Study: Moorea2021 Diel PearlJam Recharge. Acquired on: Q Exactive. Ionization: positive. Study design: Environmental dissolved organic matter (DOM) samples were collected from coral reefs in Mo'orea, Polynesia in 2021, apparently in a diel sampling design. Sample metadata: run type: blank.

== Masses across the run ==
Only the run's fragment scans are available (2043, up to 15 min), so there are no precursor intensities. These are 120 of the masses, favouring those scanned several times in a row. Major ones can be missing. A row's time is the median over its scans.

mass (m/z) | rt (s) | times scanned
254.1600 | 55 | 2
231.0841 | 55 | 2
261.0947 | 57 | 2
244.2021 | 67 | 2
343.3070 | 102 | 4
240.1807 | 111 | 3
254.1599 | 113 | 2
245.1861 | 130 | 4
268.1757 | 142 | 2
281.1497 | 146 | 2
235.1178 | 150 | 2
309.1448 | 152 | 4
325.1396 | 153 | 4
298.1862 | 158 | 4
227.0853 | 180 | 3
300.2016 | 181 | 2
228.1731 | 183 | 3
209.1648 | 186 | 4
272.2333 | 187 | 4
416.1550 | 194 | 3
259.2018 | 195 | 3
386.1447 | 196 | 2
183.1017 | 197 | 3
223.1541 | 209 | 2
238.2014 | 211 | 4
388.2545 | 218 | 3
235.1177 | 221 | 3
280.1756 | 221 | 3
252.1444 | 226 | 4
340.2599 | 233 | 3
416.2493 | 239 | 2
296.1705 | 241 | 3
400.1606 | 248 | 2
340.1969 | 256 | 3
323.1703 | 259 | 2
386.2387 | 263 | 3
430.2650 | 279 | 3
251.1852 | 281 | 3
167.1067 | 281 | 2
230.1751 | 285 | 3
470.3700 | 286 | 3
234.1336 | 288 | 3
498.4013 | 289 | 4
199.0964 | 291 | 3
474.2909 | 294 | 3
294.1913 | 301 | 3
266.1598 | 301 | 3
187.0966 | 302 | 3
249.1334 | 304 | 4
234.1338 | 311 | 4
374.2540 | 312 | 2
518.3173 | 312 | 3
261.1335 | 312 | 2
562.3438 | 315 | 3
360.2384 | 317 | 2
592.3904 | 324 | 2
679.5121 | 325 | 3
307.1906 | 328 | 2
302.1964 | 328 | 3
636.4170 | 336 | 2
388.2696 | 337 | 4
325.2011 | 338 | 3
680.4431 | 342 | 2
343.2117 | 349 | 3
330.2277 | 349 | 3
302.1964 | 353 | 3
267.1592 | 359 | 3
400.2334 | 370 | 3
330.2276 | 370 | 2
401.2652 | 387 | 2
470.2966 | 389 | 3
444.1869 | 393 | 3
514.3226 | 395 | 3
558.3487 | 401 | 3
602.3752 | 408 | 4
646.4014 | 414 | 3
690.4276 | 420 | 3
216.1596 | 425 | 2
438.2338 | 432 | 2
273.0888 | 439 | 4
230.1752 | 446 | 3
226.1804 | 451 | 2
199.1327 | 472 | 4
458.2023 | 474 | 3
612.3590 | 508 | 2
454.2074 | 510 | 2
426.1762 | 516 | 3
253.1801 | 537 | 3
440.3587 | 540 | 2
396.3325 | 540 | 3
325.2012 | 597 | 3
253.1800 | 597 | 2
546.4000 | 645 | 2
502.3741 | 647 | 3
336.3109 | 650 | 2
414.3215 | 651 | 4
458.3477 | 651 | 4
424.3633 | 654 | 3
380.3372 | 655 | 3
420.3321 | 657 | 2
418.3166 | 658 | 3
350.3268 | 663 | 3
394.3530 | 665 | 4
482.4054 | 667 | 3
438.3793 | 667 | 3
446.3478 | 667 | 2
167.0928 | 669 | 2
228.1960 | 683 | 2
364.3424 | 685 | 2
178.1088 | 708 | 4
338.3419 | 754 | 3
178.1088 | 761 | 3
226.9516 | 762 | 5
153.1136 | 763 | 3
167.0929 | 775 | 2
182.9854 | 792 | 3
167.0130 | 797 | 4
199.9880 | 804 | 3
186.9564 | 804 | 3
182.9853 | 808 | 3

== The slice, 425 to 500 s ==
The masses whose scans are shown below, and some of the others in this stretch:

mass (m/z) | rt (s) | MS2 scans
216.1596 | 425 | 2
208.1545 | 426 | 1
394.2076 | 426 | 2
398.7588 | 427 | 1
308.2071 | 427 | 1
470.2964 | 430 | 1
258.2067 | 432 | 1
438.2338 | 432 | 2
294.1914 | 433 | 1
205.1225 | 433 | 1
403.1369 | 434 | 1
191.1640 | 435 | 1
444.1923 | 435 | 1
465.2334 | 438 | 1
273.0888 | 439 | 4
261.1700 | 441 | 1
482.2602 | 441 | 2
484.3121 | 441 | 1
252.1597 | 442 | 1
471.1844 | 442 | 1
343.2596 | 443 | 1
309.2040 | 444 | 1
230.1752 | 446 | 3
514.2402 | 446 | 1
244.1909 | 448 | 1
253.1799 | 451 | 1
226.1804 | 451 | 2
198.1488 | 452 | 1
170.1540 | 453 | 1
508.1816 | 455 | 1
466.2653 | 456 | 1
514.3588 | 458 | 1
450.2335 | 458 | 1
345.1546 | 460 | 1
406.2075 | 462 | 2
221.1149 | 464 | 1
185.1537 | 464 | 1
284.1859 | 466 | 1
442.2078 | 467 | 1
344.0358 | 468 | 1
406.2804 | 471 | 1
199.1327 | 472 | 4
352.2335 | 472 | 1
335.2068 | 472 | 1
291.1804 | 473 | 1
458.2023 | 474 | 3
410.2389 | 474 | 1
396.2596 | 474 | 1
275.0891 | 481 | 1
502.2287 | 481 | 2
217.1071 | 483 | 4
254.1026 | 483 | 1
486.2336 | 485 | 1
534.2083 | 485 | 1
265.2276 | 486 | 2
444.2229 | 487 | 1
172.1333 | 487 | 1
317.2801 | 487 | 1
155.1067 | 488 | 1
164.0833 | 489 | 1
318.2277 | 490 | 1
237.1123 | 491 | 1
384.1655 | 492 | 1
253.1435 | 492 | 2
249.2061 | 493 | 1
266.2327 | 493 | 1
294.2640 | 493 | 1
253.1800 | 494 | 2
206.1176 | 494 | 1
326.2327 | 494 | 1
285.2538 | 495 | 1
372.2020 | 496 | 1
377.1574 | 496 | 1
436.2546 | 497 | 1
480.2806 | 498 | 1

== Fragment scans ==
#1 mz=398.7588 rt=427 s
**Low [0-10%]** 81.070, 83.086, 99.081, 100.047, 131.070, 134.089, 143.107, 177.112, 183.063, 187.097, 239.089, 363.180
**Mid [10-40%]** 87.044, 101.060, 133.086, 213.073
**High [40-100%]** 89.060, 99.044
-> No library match. No confident formula. Low-mass fragments fit 133.086 C6H13O3+, 101.060 C5H9O2+, 99.081 C6H11O+, 99.044 C5H7O2+, 89.060 C4H9O2+, 87.044 C4H7O2+, 81.070 C6H9+.

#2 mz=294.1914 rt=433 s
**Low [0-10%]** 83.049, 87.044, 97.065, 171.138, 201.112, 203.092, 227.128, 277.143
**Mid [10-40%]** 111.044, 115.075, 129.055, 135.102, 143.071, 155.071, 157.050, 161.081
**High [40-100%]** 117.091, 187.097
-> C13H28NO6+; most likely C13H24O6 as [M+NH4]+. No structure assigned. Confidence 0.98.
Peak assignments:
83.049 C5H7O+
87.044 C4H7O2+
97.065 C6H9O+
111.044 C6H7O2+
115.075 C6H11O2+
117.091 C6H13O2+
129.055 C6H9O3+
135.102 C6H15O3+
143.071 C7H11O3+
155.071 C8H11O3+
157.050 C7H9O4+
161.081 C7H13O4+
171.138 C10H19O2+
201.112 C10H17O4+
227.128 C12H19O4+

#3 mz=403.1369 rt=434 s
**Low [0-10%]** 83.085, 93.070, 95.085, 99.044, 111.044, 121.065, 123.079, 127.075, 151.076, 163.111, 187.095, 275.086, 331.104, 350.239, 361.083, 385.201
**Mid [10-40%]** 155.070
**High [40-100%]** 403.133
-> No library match. No confident formula. Low-mass fragments fit 163.111 C11H15O+, 155.070 C8H11O3+, 151.076 C9H11O2+, 121.065 C8H9O+, 111.044 C6H7O2+, 99.044 C5H7O2+, 95.085 C7H11+, 93.070 C7H9+, 83.085 C6H11+.

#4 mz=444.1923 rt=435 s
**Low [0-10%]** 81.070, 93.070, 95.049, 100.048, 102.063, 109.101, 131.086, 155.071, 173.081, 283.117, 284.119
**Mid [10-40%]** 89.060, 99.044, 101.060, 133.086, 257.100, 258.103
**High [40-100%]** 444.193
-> Best ion formula, uncertain: C19H32NaO10+. The selected precursor is its M+1 isotope peak. Confidence 0.77.

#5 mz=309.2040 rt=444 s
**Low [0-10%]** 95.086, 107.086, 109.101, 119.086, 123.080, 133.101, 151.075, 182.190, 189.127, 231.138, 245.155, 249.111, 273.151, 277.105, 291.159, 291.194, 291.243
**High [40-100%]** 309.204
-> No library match. No confident formula. Mass differences fit H2O to 291.194. Low-mass fragments fit 123.080 C8H11O+, 109.101 C8H13+, 107.086 C8H11+, 95.086 C7H11+.

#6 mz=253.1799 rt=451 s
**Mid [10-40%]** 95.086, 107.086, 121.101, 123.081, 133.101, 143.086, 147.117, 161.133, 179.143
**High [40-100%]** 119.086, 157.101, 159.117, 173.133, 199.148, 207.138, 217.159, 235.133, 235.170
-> C15H25O3+; most likely C15H24O3 as [M+H]+. No structure assigned. Confidence 0.83.
Peak assignments:
95.086 C7H11+
107.086 C8H11+
119.086 C9H11+
121.101 C9H13+
123.081 C8H11O+
133.101 C10H13+
147.117 C11H15+
157.101 C12H13+
159.117 C12H15+
161.133 C12H17+ (C3H8O3 lost)
173.133 C13H17+
179.143 C12H19O+ (C3H6O2 lost)
199.148 C15H19+ (3 H2O lost)
207.138 C13H19O2+ (C2H6O lost)
217.159 C15H21O+ (2 H2O lost)
235.170 C15H23O2+ (H2O lost)

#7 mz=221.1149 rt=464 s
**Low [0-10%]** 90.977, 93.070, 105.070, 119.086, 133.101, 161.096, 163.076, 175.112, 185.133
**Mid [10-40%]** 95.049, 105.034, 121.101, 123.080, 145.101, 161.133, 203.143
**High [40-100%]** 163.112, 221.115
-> C11H18NaO3+; most likely C11H18O3 as [M+Na]+. No structure assigned. Confidence 0.80.
Peak assignments:
93.070 C7H9+
95.049 C6H7O+
105.034 C7H5O+
105.070 C8H9+
119.086 C9H11+
121.101 C9H13+
123.080 C8H11O+ (C3H7NaO2 lost)
133.101 C10H13+
145.101 C11H13+
161.096 C11H13O+
163.112 C11H15O+
221.115 C11H18NaO3+ (precursor)

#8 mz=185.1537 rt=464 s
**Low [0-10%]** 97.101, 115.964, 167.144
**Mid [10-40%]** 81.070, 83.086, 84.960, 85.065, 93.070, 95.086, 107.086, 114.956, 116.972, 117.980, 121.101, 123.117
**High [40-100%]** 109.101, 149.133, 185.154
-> C11H21O2+; most likely C11H20O2 as [M+H]+. No structure assigned. Confidence 0.90.
Peak assignments:
81.070 C6H9+
83.086 C6H11+
85.065 C5H9O+
93.070 C7H9+
95.086 C7H11+ (C4H10O2 lost)
97.101 C7H13+ (C4H8O2 lost)
107.086 C8H11+
109.101 C8H13+ (C3H8O2 lost)
121.101 C9H13+
123.117 C9H15+ (C2H6O2 lost)
149.133 C11H17+ (2 H2O lost)
167.144 C11H19O+ (H2O lost)
185.154 C11H21O2+ (precursor)

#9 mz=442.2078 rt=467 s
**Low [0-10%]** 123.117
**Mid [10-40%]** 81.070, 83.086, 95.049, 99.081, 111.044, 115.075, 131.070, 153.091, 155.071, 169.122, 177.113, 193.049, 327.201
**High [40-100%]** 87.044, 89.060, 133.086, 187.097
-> C21H32NO9+; most likely C21H28O9 as [M+NH4]+. No structure assigned. Confidence 0.82.
Peak assignments:
81.070 C6H9+
83.086 C6H11+
87.044 C4H7O2+
89.060 C4H9O2+
95.049 C6H7O+
99.081 C6H11O+
111.044 C6H7O2+
115.075 C6H11O2+
123.117 C9H15+
131.070 C6H11O3+
133.086 C6H13O3+
153.091 C9H13O2+
155.071 C8H11O3+
169.122 C10H17O2+
177.113 C8H17O4+
187.097 C9H15O4+
193.049 C10H9O4+

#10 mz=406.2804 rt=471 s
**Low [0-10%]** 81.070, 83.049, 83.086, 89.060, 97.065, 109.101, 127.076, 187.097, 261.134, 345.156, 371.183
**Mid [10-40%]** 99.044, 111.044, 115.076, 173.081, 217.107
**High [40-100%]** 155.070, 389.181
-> Ion formula C20H40NO7+; adduct and structure open. This ion alone may not settle the call. Confidence 0.91.
Peak assignments:
83.049 C5H7O+
99.044 C5H7O2+
111.044 C6H7O2+
115.076 C6H11O2+
127.076 C7H11O2+
155.070 C8H11O3+
173.081 C8H13O4+
217.107 C10H17O5+
261.134 C12H21O6+

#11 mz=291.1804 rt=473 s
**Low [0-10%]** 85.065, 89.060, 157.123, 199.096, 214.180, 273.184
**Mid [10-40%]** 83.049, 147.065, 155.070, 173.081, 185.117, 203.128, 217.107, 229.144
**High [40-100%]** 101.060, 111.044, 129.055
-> C14H27O6+; most likely C14H26O6 as [M+H]+. No structure assigned. Confidence 0.94.
Peak assignments:
83.049 C5H7O+
101.060 C5H9O2+
111.044 C6H7O2+
129.055 C6H9O3+
147.065 C6H11O4+
155.070 C8H11O3+
173.081 C8H13O4+
185.117 C10H17O3+
203.128 C10H19O4+ (C4H8O2 lost)
217.107 C10H17O5+ (C4H10O lost)
229.144 C12H21O4+ (C2H6O2 lost)

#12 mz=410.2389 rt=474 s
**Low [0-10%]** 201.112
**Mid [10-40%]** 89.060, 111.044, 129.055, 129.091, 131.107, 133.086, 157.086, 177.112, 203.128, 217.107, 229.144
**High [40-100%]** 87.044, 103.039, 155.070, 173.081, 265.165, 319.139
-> C18H36NO9+; most likely C18H32O9 as [M+NH4]+. No structure assigned. Confidence 0.99.
Peak assignments:
87.044 C4H7O2+
89.060 C4H9O2+
103.039 C4H7O3+
111.044 C6H7O2+
129.055 C6H9O3+
129.091 C7H13O2+
131.107 C7H15O2+
133.086 C6H13O3+
155.070 C8H11O3+
157.086 C8H13O3+
173.081 C8H13O4+
177.112 C8H17O4+
201.112 C10H17O4+
203.128 C10H19O4+
217.107 C10H17O5+
229.144 C12H21O4+
265.165 C12H25O6+

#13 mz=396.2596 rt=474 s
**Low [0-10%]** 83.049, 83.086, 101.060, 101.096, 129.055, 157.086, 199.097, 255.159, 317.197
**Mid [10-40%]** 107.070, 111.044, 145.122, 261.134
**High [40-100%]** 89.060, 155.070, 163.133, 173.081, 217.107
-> C18H38NO8+; most likely C18H34O8 as [M+NH4]+. No structure assigned. Confidence 1.00.
Possible structures for C18H34O8 [M+NH4]+ (probability):
CCCCOCCOCCOC(=O)CCCCC(=O)OCCOCCO (in silico), p=19%
something else, p=81%
Peak assignments:
89.060 C4H9O2+
101.096 C6H13O+
107.070 C4H11O3+
111.044 C6H7O2+
129.055 C6H9O3+
145.122 C8H17O2+
155.070 C8H11O3+
157.086 C8H13O3+
163.133 C8H19O3+
173.081 C8H13O4+
199.097 C10H15O4+
217.107 C10H17O5+
317.197 C16H29O6+

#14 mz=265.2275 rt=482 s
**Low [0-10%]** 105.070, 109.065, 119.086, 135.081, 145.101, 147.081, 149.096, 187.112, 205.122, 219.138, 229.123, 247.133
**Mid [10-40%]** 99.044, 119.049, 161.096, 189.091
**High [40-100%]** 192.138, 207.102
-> Best ion formula, uncertain: C16H29N2O+. The call may need more than this one scan. Some main peaks are unassigned, so the spectrum may be mixed.

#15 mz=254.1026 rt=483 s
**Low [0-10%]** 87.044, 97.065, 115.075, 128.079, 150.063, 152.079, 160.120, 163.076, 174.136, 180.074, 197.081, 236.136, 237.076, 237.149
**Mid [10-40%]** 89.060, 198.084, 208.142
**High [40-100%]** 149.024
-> Best ion formula, uncertain: C12H16NO5+. Confidence 0.80.
Peak assignments:
89.060 C4H9O2+
115.075 C6H11O2+
149.024 C8H5O3+
197.081 C10H13O4+ (C2H3NO lost)
237.076 C12H13O5+ (NH3 lost)

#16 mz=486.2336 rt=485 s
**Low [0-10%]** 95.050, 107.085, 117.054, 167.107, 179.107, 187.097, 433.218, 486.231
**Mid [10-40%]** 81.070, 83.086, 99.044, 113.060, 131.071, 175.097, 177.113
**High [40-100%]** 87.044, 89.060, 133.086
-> C23H36NO10+; most likely C23H32O10 as [M+NH4]+. No structure assigned. Confidence 0.83.
Peak assignments:
81.070 C6H9+
83.086 C6H11+
87.044 C4H7O2+
89.060 C4H9O2+
95.050 C6H7O+
99.044 C5H7O2+
107.085 C8H11+
113.060 C6H9O2+
117.054 C5H9O3+
131.071 C6H11O3+
133.086 C6H13O3+
167.107 C10H15O2+
175.097 C8H15O4+
177.113 C8H17O4+
179.107 C11H15O2+
187.097 C9H15O4+
486.231 C23H36NO10+ (precursor)

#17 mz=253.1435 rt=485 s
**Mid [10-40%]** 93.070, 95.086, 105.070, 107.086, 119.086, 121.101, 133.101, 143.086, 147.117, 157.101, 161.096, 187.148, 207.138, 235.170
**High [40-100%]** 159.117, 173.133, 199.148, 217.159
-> C14H21O4+; most likely C14H20O4 as [M+H]+. No structure assigned. Confidence 0.85.
Peak assignments:
93.070 C7H9+
95.086 C7H11+
105.070 C8H9+
107.086 C8H11+
119.086 C9H11+
121.101 C9H13+
133.101 C10H13+
143.086 C11H11+
147.117 C11H15+
157.101 C12H13+
159.117 C12H15+ (C2H6O4 lost)
161.096 C11H13O+ (C3H8O3 lost)
173.133 C13H17+ (CH4O4 lost)
207.138 C13H19O2+ (CH2O2 lost)

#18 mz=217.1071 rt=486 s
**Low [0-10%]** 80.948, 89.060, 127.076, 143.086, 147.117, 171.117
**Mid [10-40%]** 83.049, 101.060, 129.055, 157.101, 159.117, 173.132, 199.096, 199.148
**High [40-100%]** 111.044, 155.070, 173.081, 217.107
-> C10H17O5+; most likely C10H16O5 as [M+H]+. No structure assigned. Confidence 0.76.
Possible structures (probability):
Lactone G (AA-DEG), O=C1CCCCC(=O)OCCOCCO1 as [M+H]+, p=29%
bis(2-hydroxyethyl) hexanedioate, O=C(CCCCC(=O)OCCO)OCCO as [M+H-H2O]+, p=5%
something else, p=66%
Peak assignments:
83.049 C5H7O+
89.060 C4H9O2+
101.060 C5H9O2+
111.044 C6H7O2+
127.076 C7H11O2+ (C3H6O3 lost)
129.055 C6H9O3+ (C4H8O2 lost)
155.070 C8H11O3+ (C2H6O2 lost)
173.081 C8H13O4+ (C2H4O lost)
199.096 C10H15O4+ (H2O lost)
217.107 C10H17O5+ (precursor)

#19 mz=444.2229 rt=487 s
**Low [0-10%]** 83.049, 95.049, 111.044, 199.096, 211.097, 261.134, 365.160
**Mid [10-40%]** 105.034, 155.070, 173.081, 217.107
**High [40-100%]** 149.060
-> C21H34NO9+; most likely C21H30O9 as [M+NH4]+. No structure assigned. Confidence 1.00. Likely class: Benzene and substituted derivatives.
Possible structures for C21H30O9 [M+NH4]+ (probability):
O=C(CCCCC(=O)OCCOCCOC(=O)c1ccccc1)OCCOCCO (in silico), p=13%
O=C(O)CCCCC(=O)OCCOCCOCCOCCOC(=O)c1ccccc1, p=8%
something else, p=79%
Peak assignments:
105.034 C7H5O+
111.044 C6H7O2+
149.060 C9H9O2+
155.070 C8H11O3+
173.081 C8H13O4+
211.097 C11H15O4+
217.107 C10H17O5+
261.134 C12H21O6+

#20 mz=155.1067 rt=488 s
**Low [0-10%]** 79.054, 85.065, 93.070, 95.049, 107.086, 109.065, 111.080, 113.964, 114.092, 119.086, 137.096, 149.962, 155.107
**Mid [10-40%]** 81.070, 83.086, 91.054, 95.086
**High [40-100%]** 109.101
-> Ion formula C9H15O2+; adduct and structure open. Confidence 1.00.
Peak assignments:
79.054 C6H7+ (C3H8O2 lost)
81.070 C6H9+ (C3H6O2 lost)
83.086 C6H11+ (C3H4O2 lost)
85.065 C5H9O+ (C4H6O lost)
91.054 C7H7+
93.070 C7H9+ (C2H6O2 lost)
95.049 C6H7O+ (C3H8O lost)
95.086 C7H11+ (C2H4O2 lost)
107.086 C8H11+ (CH4O2 lost)
109.101 C8H13+ (CH2O2 lost)
111.080 C7H11O+ (C2H4O lost)
119.086 C9H11+ (2 H2O lost)
137.096 C9H13O+ (H2O lost)
155.107 C9H15O2+ (precursor)

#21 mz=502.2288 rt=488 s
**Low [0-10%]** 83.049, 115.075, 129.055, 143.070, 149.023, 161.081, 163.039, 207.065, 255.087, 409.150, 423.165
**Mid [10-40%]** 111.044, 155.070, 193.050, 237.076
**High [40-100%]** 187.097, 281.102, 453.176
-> C23H36NO11+; most likely C23H32O11 as [M+NH4]+. No structure assigned. Confidence 0.91. Likely class: Carboxylic acids and derivatives.
Peak assignments:
83.049 C5H7O+
111.044 C6H7O2+
115.075 C6H11O2+
129.055 C6H9O3+
143.070 C7H11O3+
149.023 C8H5O3+
155.070 C8H11O3+
163.039 C9H7O3+
187.097 C9H15O4+
193.050 C10H9O4+
207.065 C11H11O4+
237.076 C12H13O5+
255.087 C12H15O6+
281.102 C14H17O6+
409.150 C20H25O9+
423.165 C21H27O9+
453.176 C22H29O10+

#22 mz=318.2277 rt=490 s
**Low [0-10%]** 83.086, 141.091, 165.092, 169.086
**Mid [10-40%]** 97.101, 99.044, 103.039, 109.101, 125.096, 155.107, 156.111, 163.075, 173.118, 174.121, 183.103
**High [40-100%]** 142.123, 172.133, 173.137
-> Best ion formula, uncertain: C16H32NO5+. Confidence 0.51.
Peak assignments:
83.086 C6H11+
97.101 C7H13+
99.044 C5H7O2+
103.039 C4H7O3+
109.101 C8H13+
125.096 C8H13O+
141.091 C8H13O2+
142.123 C8H16NO+
155.107 C9H15O2+
163.075 C10H11O2+
165.092 C10H13O2+
169.086 C9H13O3+
172.133 C9H18NO2+
173.118 C9H17O3+

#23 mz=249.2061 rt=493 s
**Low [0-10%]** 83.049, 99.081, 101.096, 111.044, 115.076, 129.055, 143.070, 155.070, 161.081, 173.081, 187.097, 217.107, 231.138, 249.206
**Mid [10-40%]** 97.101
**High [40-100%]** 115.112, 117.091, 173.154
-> C13H29O4+; most likely C13H28O4 as [M+H]+. No structure assigned. Confidence 0.97.
Peak assignments:
97.101 C7H13+
101.096 C6H13O+
115.076 C6H11O2+
115.112 C7H15O+
117.091 C6H13O2+
173.154 C10H21O2+ (C3H8O2 lost)
249.206 C13H29O4+ (precursor)

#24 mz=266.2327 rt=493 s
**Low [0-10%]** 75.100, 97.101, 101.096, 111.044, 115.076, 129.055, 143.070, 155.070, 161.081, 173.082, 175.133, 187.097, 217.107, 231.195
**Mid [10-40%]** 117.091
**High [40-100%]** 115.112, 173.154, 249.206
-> Elutes with scan 23, and the two masses fit one molecule, C13H28O4, as [M+H]+ there and [M+NH4]+ here. Likely Tri(propylene glycol) butyl ether, CCCCOCC(C)OCC(C)OCC(C)O (C13H28O4, [M+NH4]+). Confidence 0.70.
Possible structures for C13H28O4 [M+NH4]+ (probability):
Tri(propylene glycol) butyl ether, CCCCOCC(C)OCC(C)OCC(C)O, p=70%
3-[3-(3-butoxypropoxy)propoxy]propan-1-ol, CCCCOCCCOCCCOCCCO, p=8%
something else, p=22%
Peak assignments:
97.101 C7H13+
101.096 C6H13O+
115.112 C7H15O+ (piece *C(C)COCCCC)
117.091 C6H13O2+ (piece *CC(C)OCC(C)O)
173.154 C10H21O2+ (piece *C(C)COC(C)COCCCC)
249.206 C13H29O4+ (NH3 lost)

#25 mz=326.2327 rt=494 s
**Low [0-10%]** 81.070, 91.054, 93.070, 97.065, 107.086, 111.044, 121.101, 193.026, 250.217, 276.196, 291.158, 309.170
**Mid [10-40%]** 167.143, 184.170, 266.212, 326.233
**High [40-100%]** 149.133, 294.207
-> Ion formula C18H32NO4+; adduct and structure open. Confidence 1.00.
Peak assignments:
81.070 C6H9+
91.054 C7H7+
93.070 C7H9+
97.065 C6H9O+
107.086 C8H11+
111.044 C6H7O2+
121.101 C9H13+
149.133 C11H17+
167.143 C11H19O+
184.170 C11H22NO+
250.217 C16H28NO+ (C2H4O3 lost)
266.212 C16H28NO2+ (C2H4O2 lost)
276.196 C17H26NO2+
294.207 C17H28NO3+ (CH4O lost)
326.233 C18H32NO4+ (precursor)

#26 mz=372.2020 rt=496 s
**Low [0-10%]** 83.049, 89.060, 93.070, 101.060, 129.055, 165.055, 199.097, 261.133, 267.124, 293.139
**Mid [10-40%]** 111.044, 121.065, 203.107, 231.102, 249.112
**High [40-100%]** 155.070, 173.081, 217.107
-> C18H30NO7+; most likely C18H26O7 as [M+NH4]+. No structure assigned. Confidence 1.00. Likely class: Phenol ethers.
Possible structures for C18H26O7 [M+NH4]+ (probability):
O=C(CCCCC(=O)OCCOc1ccccc1)OCCOCCO (in silico), p=17%
something else, p=83%
Peak assignments:
83.049 C5H7O+
93.070 C7H9+
111.044 C6H7O2+
121.065 C8H9O+
129.055 C6H9O3+
155.070 C8H11O3+
165.055 C9H9O3+
173.081 C8H13O4+
199.097 C10H15O4+
203.107 C13H15O2+
217.107 C10H17O5+
293.139 C16H21O5+

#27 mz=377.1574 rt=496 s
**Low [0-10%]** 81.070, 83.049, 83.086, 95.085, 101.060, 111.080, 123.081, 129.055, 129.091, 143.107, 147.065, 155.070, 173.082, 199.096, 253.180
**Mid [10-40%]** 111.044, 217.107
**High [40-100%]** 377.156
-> Comes out with scan 26, and together they fit one molecule, C18H26O7, as [M+NH4]+ there and [M+Na]+ here. The ion is then C18H26NaO7+.
Peak assignments:
81.070 C6H9+
83.049 C5H7O+
83.086 C6H11+
95.085 C7H11+
101.060 C5H9O2+
111.044 C6H7O2+
111.080 C7H11O+
123.081 C8H11O+
129.055 C6H9O3+
129.091 C7H13O2+
143.107 C8H15O2+
147.065 C6H11O4+
155.070 C8H11O3+
173.082 C8H13O4+
199.096 C10H15O4+
217.107 C10H17O5+
253.180 C15H25O3+
377.156 C18H26NaO7+ (precursor)

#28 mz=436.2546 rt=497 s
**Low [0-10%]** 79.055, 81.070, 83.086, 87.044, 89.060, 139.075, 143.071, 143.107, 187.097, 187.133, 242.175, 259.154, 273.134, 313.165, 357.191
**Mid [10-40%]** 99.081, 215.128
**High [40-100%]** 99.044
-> C20H38NO9+; most likely C20H34O9 as [M+NH4]+. No structure assigned. Confidence 0.97.
Peak assignments:
81.070 C6H9+
99.044 C5H7O2+
99.081 C6H11O+
143.107 C8H15O2+
215.128 C11H19O4+
259.154 C13H23O5+

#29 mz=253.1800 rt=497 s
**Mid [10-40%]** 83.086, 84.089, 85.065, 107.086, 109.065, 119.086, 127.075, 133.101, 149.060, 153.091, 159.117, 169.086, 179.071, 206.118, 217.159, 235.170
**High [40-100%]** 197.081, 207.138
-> C15H25O3+; most likely C15H24O3 as [M+H]+. No structure assigned. Confidence 0.80.
Peak assignments:
83.086 C6H11+
85.065 C5H9O+
107.086 C8H11+
109.065 C7H9O+
119.086 C9H11+
127.075 C7H11O2+
133.101 C10H13+
153.091 C9H13O2+
159.117 C12H15+
169.086 C9H13O3+ (C6H12 lost)
207.138 C13H19O2+ (C2H6O lost)
217.159 C15H21O+ (2 H2O lost)
235.170 C15H23O2+ (H2O lost)

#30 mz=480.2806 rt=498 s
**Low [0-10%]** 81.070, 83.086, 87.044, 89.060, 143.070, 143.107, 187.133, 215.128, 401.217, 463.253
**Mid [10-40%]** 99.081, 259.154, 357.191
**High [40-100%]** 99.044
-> C22H42NO10+; most likely C22H38O10 as [M+NH4]+. No structure assigned. Confidence 0.99.
Peak assignments:
81.070 C6H9+
87.044 C4H7O2+
89.060 C4H9O2+
99.044 C5H7O2+
99.081 C6H11O+
143.107 C8H15O2+
187.133 C10H19O3+
215.128 C11H19O4+
259.154 C13H23O5+

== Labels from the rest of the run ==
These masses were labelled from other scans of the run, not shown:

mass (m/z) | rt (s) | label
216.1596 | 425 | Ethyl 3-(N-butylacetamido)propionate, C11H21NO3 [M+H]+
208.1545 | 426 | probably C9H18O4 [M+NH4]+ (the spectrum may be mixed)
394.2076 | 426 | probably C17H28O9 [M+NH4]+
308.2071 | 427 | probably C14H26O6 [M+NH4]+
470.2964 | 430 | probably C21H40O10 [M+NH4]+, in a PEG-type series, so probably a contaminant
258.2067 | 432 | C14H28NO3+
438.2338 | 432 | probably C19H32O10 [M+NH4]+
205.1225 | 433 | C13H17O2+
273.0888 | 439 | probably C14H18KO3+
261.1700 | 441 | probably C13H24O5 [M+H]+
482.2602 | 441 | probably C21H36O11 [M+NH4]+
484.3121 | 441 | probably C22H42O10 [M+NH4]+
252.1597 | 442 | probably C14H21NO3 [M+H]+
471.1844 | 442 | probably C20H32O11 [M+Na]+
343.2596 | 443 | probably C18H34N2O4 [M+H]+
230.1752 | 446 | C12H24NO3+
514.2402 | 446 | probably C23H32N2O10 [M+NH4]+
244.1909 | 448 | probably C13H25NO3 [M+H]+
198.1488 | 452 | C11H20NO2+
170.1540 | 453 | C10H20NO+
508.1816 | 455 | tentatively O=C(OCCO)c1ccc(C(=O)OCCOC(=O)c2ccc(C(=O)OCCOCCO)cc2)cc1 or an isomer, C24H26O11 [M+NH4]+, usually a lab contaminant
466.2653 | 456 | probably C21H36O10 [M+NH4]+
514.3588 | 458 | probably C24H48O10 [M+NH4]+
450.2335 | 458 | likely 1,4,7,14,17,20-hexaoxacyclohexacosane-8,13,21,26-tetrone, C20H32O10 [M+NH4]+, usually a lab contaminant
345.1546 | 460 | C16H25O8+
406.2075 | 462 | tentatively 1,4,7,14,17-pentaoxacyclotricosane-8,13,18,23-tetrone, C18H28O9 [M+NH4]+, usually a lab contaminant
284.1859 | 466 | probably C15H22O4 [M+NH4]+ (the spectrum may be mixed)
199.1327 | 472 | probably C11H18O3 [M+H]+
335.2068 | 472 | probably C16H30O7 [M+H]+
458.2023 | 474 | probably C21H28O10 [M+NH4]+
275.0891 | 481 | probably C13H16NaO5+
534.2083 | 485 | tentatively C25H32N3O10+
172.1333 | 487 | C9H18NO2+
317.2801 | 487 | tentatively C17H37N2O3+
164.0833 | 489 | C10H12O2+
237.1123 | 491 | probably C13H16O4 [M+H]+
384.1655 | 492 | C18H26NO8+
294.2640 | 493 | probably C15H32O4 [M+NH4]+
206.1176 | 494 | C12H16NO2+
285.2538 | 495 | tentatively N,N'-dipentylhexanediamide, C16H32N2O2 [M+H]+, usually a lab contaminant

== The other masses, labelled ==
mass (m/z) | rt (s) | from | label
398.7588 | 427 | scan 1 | not assigned
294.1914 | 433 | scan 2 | probably C13H24O6 [M+NH4]+, in a PEG-type series, so probably a contaminant
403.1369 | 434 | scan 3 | not assigned
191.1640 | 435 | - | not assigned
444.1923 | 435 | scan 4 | perhaps an isotope peak of C19H32NaO10+
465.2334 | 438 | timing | probably [M+H]+ of the molecule that gives 482.2602 (C21H36O11)
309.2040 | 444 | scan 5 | not assigned
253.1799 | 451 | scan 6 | probably C15H24O3 [M+H]+
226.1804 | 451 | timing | probably [M+H-H2O]+ of the molecule that gives 244.1909 (C13H25NO3)
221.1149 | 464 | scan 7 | probably C11H18O3 [M+Na]+
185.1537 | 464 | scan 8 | probably C11H20O2 [M+H]+
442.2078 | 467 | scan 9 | probably C21H28O9 [M+NH4]+
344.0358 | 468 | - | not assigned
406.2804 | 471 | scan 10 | probably C20H40NO7+
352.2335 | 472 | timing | probably [M+NH4]+ of the molecule that gives 335.2068 (C16H30O7)
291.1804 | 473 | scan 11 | probably C14H26O6 [M+H]+
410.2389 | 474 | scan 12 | probably C18H32O9 [M+NH4]+
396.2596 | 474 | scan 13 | probably C18H34O8 [M+NH4]+
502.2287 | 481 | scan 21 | probably C23H32O11 [M+NH4]+
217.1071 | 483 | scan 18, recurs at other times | probably C10H16O5 [M+H]+ (perhaps background, or a peak's tail)
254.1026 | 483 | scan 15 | tentatively C12H16NO5+
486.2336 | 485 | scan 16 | probably C23H32O10 [M+NH4]+
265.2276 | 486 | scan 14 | tentatively C16H29N2O+ (the spectrum may be mixed)
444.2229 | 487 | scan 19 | probably C21H30O9 [M+NH4]+
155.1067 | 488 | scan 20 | C9H15O2+
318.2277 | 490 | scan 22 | tentatively C16H32NO5+
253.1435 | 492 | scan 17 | probably C14H20O4 [M+H]+
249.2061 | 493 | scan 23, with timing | probably [M+H]+ of the molecule that gives 266.2327 (likely Tri(propylene glycol) butyl ether), usually a lab contaminant
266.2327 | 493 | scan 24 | likely Tri(propylene glycol) butyl ether, C13H28O4 [M+NH4]+, usually a lab contaminant
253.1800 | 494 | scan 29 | probably C15H24O3 [M+H]+
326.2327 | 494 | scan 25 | C18H32NO4+
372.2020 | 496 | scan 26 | probably C18H26O7 [M+NH4]+
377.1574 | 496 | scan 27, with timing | probably [M+Na]+ of the molecule that gives 372.2020 (C18H26O7)
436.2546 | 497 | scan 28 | probably C20H34O9 [M+NH4]+, in a PEG-type series, so probably a contaminant
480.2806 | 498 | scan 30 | probably C22H38O10 [M+NH4]+, in a PEG-type series, so probably a contaminant

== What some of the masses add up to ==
- At 441 s, 2 masses probably come from one molecule, C21H36O11: 482.2602 [M+NH4]+ and 465.2334 [M+H]+.
- At 448 s, 2 masses probably come from one molecule, C13H25NO3: 244.1909 [M+H]+ and 226.1804 [M+H-H2O]+.
- At 472 s, 2 masses probably come from one molecule, C16H30O7: 335.2068 [M+H]+ and 352.2335 [M+NH4]+.
- At 493 s, 2 masses probably come from one molecule, likely Tri(propylene glycol) butyl ether (C13H28O4), usually a lab contaminant: 266.2327 [M+NH4]+ and 249.2061 [M+H]+.
- At 496 s, 2 masses probably come from one molecule, C18H26O7: 372.2020 [M+NH4]+ and 377.1574 [M+Na]+.